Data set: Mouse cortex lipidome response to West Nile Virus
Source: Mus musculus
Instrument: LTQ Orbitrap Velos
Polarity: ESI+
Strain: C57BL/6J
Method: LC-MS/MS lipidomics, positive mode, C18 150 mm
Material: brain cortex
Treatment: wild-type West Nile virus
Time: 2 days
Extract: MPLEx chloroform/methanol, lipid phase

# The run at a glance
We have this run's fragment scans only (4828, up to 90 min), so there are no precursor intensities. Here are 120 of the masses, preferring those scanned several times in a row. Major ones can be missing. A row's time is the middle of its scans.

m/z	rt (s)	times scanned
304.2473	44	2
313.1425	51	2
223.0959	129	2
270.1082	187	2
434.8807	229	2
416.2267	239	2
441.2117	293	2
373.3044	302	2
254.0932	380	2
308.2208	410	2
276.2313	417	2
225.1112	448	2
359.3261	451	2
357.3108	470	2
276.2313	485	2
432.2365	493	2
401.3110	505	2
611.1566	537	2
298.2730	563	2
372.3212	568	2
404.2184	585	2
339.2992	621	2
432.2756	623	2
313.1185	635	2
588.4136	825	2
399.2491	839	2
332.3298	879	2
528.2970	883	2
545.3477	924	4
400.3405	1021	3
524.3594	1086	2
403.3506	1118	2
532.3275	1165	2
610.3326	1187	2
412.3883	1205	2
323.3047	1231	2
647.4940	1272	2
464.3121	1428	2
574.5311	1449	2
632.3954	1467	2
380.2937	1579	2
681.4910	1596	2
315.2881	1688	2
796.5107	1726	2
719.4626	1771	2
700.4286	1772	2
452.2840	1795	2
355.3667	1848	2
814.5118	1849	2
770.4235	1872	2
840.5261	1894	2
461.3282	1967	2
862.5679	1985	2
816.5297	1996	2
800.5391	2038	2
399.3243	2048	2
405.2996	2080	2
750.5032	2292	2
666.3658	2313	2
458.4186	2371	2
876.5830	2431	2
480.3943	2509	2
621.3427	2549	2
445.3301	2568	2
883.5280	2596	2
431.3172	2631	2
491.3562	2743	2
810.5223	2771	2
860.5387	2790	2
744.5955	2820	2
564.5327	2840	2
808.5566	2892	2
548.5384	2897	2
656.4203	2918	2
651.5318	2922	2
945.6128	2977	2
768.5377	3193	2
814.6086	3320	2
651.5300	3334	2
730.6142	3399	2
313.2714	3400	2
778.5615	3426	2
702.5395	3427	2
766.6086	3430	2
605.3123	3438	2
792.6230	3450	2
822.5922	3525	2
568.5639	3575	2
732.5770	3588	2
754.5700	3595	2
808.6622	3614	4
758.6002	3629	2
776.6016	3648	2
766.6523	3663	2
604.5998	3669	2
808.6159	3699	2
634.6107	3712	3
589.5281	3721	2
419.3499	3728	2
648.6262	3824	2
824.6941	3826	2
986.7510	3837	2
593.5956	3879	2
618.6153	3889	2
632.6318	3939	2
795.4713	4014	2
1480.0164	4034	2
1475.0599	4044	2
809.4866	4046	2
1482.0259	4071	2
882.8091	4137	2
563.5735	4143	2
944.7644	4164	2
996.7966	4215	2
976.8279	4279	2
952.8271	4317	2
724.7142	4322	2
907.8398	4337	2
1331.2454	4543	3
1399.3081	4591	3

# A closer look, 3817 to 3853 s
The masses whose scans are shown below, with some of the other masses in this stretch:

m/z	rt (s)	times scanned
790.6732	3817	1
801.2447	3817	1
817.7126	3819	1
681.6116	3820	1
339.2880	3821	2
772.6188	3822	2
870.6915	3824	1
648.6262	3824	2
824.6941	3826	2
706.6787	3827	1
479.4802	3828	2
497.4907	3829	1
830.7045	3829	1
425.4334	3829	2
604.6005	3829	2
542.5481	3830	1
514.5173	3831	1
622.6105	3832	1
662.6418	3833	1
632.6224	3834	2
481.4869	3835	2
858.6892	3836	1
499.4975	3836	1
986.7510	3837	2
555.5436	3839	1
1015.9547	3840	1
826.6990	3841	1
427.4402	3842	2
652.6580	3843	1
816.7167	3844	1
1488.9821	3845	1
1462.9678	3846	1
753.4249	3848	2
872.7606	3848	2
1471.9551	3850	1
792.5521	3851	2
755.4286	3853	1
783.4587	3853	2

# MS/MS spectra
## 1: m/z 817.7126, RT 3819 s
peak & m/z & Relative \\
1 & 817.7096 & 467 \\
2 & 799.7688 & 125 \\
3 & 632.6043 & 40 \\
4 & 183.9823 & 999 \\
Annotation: Tentative composition C47H98N2O6P+. This scan alone may not settle the call. Much of the strong signal is not assigned to this ion.

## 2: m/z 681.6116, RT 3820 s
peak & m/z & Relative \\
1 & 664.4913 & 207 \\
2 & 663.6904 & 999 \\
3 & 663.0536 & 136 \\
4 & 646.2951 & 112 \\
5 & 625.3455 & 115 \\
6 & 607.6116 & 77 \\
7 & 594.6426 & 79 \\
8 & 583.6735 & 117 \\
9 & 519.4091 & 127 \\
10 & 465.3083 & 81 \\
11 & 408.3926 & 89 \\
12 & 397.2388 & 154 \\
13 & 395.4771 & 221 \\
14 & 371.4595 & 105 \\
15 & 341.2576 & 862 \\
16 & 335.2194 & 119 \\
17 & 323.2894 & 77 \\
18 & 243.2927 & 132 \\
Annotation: Tentative composition C41H81N2O5+. This scan alone may not settle the call.

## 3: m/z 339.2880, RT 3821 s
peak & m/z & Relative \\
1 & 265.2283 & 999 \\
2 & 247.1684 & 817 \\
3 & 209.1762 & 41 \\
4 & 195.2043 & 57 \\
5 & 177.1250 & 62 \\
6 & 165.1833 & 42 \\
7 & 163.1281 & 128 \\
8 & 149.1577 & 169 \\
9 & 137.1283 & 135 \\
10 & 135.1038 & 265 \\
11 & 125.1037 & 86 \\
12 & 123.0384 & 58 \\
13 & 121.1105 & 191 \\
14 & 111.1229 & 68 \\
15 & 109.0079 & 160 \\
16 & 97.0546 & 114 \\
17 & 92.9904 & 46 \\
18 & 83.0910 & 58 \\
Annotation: Composition C21H39O3+; not identified further. This scan alone may not settle the call. Much of the strong signal is not assigned to this ion.

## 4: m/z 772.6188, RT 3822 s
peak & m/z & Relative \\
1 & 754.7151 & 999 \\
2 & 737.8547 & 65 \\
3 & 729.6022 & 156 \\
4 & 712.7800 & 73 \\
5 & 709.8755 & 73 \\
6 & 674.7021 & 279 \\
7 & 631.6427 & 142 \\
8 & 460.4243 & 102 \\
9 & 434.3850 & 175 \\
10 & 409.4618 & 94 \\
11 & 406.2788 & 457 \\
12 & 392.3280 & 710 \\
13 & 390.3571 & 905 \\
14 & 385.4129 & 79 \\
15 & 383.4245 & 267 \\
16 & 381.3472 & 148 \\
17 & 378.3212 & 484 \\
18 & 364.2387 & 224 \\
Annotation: Tentative composition C44H87NO7P+.

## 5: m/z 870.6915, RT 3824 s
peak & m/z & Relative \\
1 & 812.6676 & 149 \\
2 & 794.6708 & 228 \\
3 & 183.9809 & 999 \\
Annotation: Tentative composition C50H97NO8P+.

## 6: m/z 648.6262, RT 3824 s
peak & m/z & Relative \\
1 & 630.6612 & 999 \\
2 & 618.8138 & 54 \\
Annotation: Composition C42H82NO3+; not identified further. This scan alone may not settle the call. Much of the strong signal is not assigned to this ion.

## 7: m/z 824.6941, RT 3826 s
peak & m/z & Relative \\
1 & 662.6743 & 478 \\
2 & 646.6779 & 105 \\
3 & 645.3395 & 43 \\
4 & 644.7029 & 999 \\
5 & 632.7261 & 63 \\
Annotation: Lipid HexCer 43:2;O2 (C49H93NO8, [M+H]+); chains and positions are not fixed. This scan alone may not settle the call.
Peaks:
- 662.6743 C48H86+•
- 644.7029 C45H90N+

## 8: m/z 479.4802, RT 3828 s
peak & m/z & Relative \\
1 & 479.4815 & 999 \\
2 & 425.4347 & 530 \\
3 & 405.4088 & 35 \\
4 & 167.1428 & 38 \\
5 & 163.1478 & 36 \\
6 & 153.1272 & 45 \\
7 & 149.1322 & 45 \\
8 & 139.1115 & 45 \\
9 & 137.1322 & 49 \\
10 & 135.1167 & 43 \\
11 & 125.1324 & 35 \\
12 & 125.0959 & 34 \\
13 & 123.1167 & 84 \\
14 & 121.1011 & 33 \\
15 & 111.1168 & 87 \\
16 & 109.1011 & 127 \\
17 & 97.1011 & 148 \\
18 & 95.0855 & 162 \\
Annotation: Tentative composition C32H63O2+.
Peaks:
- 479.4815 precursor
- 425.4347 C28H57O2+
- 405.4088 C28H53O+
- 167.1428 C11H19O+
- 163.1478 C12H19+
- 153.1272 C10H17O+
- 149.1322 C11H17+
- 139.1115 C9H15O+
- 137.1322 C10H17+
- 135.1167 C10H15+
- 125.1324 C9H17+
- 125.0959 C8H13O+
- 123.1167 C9H15+
- 121.1011 C9H13+
- 111.1168 C8H15+
- 109.1011 C8H13+
- 97.1011 C7H13+
- 95.0855 C7H11+

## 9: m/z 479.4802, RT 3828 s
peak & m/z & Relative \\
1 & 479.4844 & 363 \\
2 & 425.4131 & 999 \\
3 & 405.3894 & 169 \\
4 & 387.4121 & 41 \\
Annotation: Tentative composition C32H63O2+. This scan alone may not settle the call. Much of the strong signal is not assigned to this ion.

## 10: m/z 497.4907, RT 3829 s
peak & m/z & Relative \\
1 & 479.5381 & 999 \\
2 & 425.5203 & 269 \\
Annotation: Tentative composition C32H65O3+. This scan alone may not settle the call. Much of the strong signal is not assigned to this ion.

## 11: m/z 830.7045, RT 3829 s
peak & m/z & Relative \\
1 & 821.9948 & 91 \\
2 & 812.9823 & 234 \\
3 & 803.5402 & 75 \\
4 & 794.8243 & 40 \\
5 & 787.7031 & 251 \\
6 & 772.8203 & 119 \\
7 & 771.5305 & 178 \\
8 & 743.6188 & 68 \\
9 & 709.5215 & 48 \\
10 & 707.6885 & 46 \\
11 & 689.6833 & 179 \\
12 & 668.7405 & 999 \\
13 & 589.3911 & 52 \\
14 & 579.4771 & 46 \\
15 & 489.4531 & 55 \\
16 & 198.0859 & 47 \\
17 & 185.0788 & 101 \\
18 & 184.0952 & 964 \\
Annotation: Tentative composition C48H96NO9+. This scan alone may not settle the call.

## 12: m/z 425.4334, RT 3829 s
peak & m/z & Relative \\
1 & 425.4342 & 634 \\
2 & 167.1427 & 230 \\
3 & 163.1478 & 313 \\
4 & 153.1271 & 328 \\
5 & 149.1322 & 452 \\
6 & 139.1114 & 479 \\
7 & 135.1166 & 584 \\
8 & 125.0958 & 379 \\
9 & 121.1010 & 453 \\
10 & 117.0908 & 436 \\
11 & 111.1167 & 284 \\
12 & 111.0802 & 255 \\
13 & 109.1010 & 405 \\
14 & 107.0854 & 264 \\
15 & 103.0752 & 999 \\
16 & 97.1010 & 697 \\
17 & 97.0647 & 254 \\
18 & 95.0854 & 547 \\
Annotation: Composition C28H57O2+; not identified further.
Peaks:
- 425.4342 precursor
- 167.1427 C11H19O+
- 163.1478 C12H19+
- 153.1271 C10H17O+
- 149.1322 C11H17+
- 139.1114 C9H15O+
- 135.1166 C10H15+
- 125.0958 C8H13O+
- 121.1010 C9H13+
- 117.0908 C6H13O2+
- 111.1167 C8H15+
- 111.0802 C7H11O+
- 109.1010 C8H13+
- 107.0854 C8H11+
- 103.0752 C5H11O2+
- 97.1010 C7H13+
- 97.0647 C6H9O+
- 95.0854 C7H11+

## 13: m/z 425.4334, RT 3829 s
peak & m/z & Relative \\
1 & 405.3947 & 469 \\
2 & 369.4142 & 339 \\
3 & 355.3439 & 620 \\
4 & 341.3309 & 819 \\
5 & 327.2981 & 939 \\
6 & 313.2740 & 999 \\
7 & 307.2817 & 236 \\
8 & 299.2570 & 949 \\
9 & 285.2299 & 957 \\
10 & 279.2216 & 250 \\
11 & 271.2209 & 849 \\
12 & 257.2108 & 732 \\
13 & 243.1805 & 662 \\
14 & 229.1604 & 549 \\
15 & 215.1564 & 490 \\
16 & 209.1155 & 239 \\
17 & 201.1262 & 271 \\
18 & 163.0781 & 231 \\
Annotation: Tentative composition C28H57O2+. Much of the strong signal is not assigned to this ion.

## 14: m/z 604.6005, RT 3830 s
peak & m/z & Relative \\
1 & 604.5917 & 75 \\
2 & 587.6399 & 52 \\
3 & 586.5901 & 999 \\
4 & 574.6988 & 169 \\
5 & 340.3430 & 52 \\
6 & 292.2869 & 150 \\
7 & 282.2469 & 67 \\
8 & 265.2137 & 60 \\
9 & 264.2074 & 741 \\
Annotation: Tentative composition C40H78NO2+.
Peaks:
- 586.5901 C40H76NO+
- 264.2074 C17H28O2+•

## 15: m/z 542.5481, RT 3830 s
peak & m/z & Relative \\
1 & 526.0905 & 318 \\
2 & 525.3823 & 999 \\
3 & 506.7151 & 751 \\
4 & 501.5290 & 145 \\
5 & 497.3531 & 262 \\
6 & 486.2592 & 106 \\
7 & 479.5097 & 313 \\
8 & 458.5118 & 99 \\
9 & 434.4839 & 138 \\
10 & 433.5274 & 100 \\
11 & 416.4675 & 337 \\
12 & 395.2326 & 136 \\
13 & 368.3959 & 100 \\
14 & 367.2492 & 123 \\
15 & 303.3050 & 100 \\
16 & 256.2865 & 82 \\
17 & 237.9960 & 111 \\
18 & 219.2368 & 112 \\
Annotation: Tentative composition C34H72NO3+. This scan alone may not settle the call. Much of the strong signal is not assigned to this ion.

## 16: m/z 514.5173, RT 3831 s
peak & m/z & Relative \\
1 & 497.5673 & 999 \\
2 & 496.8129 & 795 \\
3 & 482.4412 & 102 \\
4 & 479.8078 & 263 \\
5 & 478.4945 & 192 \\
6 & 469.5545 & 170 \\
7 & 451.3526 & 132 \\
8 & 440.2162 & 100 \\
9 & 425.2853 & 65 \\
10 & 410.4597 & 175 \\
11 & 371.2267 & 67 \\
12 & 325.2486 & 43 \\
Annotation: Tentative composition C32H68NO3+. This scan alone may not settle the call. Much of the strong signal is not assigned to this ion.

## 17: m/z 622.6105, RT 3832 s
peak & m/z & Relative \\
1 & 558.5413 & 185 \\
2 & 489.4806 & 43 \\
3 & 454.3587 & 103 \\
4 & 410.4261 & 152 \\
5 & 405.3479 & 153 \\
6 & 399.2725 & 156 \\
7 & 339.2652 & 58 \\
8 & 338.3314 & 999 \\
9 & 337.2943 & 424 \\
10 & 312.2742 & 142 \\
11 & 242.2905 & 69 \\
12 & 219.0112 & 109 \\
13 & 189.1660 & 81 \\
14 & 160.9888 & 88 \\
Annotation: Tentative composition C40H80NO3+. This scan alone may not settle the call.

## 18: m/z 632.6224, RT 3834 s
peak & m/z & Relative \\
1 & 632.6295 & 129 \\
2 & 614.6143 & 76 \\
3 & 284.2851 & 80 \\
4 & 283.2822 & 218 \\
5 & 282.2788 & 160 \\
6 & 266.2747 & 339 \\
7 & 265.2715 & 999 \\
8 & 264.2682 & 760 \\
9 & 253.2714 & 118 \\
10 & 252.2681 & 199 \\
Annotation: Composition C42H80NO2+; not identified further. The selected precursor is its M+2 isotope peak.

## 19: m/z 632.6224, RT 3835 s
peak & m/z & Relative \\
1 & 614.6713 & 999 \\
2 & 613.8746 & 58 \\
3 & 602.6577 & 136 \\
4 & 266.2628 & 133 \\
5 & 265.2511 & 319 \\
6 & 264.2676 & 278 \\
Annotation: Composition C42H80NO2+; not identified further. The selected precursor is its M+2 isotope peak.

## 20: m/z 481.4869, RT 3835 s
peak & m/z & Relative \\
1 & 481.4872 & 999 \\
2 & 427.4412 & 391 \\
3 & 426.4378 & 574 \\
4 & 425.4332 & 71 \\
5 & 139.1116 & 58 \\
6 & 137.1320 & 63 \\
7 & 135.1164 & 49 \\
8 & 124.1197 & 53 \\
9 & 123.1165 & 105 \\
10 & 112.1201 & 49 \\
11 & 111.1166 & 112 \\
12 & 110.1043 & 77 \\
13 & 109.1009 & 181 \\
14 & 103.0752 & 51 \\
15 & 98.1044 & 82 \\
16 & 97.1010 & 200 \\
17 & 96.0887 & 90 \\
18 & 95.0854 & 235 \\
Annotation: Fragments with one fitting formula: 139.1116 C9H15O+, 137.1320 C10H17+, 135.1164 C10H15+, 123.1165 C9H15+, 111.1166 C8H15+, 109.1009 C8H13+, 103.0752 C5H11O2+, 97.1010 C7H13+, 95.0854 C7H11+.

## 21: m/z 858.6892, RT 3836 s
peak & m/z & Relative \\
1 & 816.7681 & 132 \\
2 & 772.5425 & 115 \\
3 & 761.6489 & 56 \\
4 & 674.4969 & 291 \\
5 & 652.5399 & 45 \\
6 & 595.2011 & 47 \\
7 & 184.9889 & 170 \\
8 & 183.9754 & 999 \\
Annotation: Tentative composition C49H97NO8P+. This scan alone may not settle the call.
Peaks:
- 652.5399 C39H75NO4P+

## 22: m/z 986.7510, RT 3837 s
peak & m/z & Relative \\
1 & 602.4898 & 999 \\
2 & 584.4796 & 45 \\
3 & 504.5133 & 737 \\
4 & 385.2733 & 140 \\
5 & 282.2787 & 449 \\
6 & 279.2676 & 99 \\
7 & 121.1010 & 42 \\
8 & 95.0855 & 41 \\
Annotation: Tentative composition C59H105NO8P+.
Chance of each structure for C59H104NO8P [M+H]+:
- CCC=CCC=CCC=CCC=CCC=CCC=CCCC(=O)OC(COC=CCCCCCCCCCCCCCC)COP(=O)(O)OCCNC(=O)CCCCCCCCCCCCCCC, p=0.41
- other, p=0.59
Peaks:
- 584.4796 C34H67NO4P+
- 504.5133 C34H66NO+
- 385.2733 C25H37O3+
- 282.2787 C18H36NO+
- 279.2676 C19H35O+
- 121.1010 C9H13+
- 95.0855 C7H11+

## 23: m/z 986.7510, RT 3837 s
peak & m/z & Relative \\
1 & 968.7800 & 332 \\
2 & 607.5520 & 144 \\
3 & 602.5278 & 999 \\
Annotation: Tentative composition C59H105NO8P+. This scan alone may not settle the call.

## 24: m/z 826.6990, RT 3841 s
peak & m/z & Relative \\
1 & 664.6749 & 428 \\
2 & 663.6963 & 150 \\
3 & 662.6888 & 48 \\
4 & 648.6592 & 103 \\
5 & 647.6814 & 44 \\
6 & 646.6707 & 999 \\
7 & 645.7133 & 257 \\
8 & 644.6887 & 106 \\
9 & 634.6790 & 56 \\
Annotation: Tentative composition C49H94NO8+. The selected precursor is its M+2 isotope peak.

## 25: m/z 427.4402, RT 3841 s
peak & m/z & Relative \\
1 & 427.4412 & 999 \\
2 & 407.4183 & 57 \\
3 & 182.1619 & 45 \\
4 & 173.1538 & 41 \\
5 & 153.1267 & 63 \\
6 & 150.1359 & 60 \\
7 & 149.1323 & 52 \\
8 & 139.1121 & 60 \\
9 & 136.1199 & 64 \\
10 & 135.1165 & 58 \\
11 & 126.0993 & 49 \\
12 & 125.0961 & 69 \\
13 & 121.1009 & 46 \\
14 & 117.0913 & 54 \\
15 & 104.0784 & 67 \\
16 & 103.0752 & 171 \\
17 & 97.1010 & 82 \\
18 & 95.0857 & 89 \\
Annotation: Fragments with one fitting formula: 173.1538 C10H21O2+, 149.1323 C11H17+, 139.1121 C9H15O+, 135.1165 C10H15+, 125.0961 C8H13O+, 121.1009 C9H13+, 117.0913 C6H13O2+, 103.0752 C5H11O2+, 97.1010 C7H13+, 95.0857 C7H11+.

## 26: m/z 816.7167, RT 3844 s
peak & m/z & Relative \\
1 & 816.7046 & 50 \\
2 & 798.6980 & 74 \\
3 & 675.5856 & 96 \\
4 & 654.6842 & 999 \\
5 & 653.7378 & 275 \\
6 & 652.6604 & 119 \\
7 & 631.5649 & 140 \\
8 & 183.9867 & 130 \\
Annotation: Tentative composition C48H96NO8+. The selected precursor is its M+2 isotope peak.

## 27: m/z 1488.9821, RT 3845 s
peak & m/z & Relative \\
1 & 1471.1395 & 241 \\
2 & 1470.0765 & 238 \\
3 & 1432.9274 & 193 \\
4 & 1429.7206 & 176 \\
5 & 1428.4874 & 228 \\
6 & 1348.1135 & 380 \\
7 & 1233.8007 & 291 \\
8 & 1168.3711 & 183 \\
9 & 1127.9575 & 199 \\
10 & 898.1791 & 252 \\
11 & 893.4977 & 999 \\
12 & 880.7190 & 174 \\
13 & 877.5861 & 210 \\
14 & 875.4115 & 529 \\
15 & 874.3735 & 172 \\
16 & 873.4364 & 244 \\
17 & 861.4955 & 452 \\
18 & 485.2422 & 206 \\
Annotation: Tentative composition C83H144NO17P2+. Much of the strong signal is not assigned to this ion.

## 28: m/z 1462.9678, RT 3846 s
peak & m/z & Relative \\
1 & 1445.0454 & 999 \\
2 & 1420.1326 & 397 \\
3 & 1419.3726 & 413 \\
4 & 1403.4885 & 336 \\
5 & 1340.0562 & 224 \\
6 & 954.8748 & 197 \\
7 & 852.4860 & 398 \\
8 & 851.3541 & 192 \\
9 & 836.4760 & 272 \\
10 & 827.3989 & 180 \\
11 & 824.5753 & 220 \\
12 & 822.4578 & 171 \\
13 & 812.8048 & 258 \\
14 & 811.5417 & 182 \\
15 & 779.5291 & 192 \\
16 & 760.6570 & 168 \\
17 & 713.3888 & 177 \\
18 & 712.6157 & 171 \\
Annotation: Tentative composition C81H142NO17P2+. Much of the strong signal is not assigned to this ion.

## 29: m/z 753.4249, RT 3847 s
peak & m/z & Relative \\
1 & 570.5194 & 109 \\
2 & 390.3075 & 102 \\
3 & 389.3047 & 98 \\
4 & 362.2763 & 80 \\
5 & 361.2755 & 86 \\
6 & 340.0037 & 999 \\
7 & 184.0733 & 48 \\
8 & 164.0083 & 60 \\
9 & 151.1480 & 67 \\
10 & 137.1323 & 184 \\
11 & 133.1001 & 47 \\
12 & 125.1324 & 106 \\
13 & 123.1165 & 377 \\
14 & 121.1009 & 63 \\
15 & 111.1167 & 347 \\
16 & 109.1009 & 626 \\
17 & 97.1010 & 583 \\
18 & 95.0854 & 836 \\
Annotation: Fragments with one fitting formula: 151.1480 C11H19+, 137.1323 C10H17+, 125.1324 C9H17+, 123.1165 C9H15+, 121.1009 C9H13+, 111.1167 C8H15+, 109.1009 C8H13+, 97.1010 C7H13+, 95.0854 C7H11+.

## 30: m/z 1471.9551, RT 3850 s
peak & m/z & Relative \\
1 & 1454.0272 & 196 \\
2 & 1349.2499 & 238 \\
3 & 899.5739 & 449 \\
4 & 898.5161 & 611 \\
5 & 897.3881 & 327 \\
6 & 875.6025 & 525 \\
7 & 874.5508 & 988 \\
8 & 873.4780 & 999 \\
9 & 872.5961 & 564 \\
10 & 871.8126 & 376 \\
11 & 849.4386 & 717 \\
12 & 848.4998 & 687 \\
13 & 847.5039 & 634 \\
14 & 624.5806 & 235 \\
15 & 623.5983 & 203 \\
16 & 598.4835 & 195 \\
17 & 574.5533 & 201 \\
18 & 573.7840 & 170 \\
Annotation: Tentative composition C81H142NaO17P2+. This scan alone may not settle the call. Much of the strong signal is not assigned to this ion.

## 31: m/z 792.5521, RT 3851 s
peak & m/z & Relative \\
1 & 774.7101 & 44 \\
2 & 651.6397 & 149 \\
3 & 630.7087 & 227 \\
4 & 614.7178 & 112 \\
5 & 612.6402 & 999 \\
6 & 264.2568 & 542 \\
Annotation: Tentative composition C45H79NO8P+. Much of the strong signal is not assigned to this ion.

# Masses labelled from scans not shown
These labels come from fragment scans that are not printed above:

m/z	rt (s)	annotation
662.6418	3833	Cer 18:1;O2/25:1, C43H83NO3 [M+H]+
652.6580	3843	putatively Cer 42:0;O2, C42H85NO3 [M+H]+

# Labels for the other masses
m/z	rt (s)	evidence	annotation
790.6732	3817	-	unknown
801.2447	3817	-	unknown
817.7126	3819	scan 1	tentatively C47H98N2O6P+ (the spectrum may be mixed)
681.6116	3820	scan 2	tentatively C41H81N2O5+
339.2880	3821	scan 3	probably C21H39O3+ (the spectrum may be mixed)
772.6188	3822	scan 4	tentatively C44H87NO7P+
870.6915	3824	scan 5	tentatively C50H97NO8P+
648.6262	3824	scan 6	probably C42H82NO3+ (the spectrum may be mixed)
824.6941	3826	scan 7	likely HexCer 43:2;O2, C49H93NO8 [M+H]+
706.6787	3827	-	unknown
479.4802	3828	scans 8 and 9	tentatively C32H63O2+
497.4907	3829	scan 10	tentatively C32H65O3+ (the spectrum may be mixed)
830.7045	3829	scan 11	tentatively C48H96NO9+
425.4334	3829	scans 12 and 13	C28H57O2+
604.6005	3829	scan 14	tentatively C40H78NO2+
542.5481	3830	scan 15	tentatively C34H72NO3+ (the spectrum may be mixed)
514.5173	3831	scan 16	tentatively C32H68NO3+ (the spectrum may be mixed)
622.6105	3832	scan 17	tentatively C40H80NO3+
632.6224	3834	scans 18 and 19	perhaps an isotope peak of C42H80NO2+
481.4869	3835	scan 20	unknown
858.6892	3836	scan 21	tentatively C49H97NO8P+
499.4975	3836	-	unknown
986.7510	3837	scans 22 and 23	tentatively C59H105NO8P+
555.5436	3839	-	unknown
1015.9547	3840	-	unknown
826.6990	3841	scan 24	perhaps an isotope peak of C49H94NO8+
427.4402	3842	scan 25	unknown
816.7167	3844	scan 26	perhaps an isotope peak of C48H96NO8+
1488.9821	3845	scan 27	tentatively C83H144NO17P2+ (the spectrum may be mixed)
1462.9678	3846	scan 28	tentatively C81H142NO17P2+ (the spectrum may be mixed)
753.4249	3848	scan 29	unknown
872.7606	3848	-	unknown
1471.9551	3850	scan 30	tentatively C81H142NaO17P2+ (the spectrum may be mixed)
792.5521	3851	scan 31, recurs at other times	tentatively C45H79NO8P+ (the spectrum may be mixed) (perhaps background, or a peak's tail)
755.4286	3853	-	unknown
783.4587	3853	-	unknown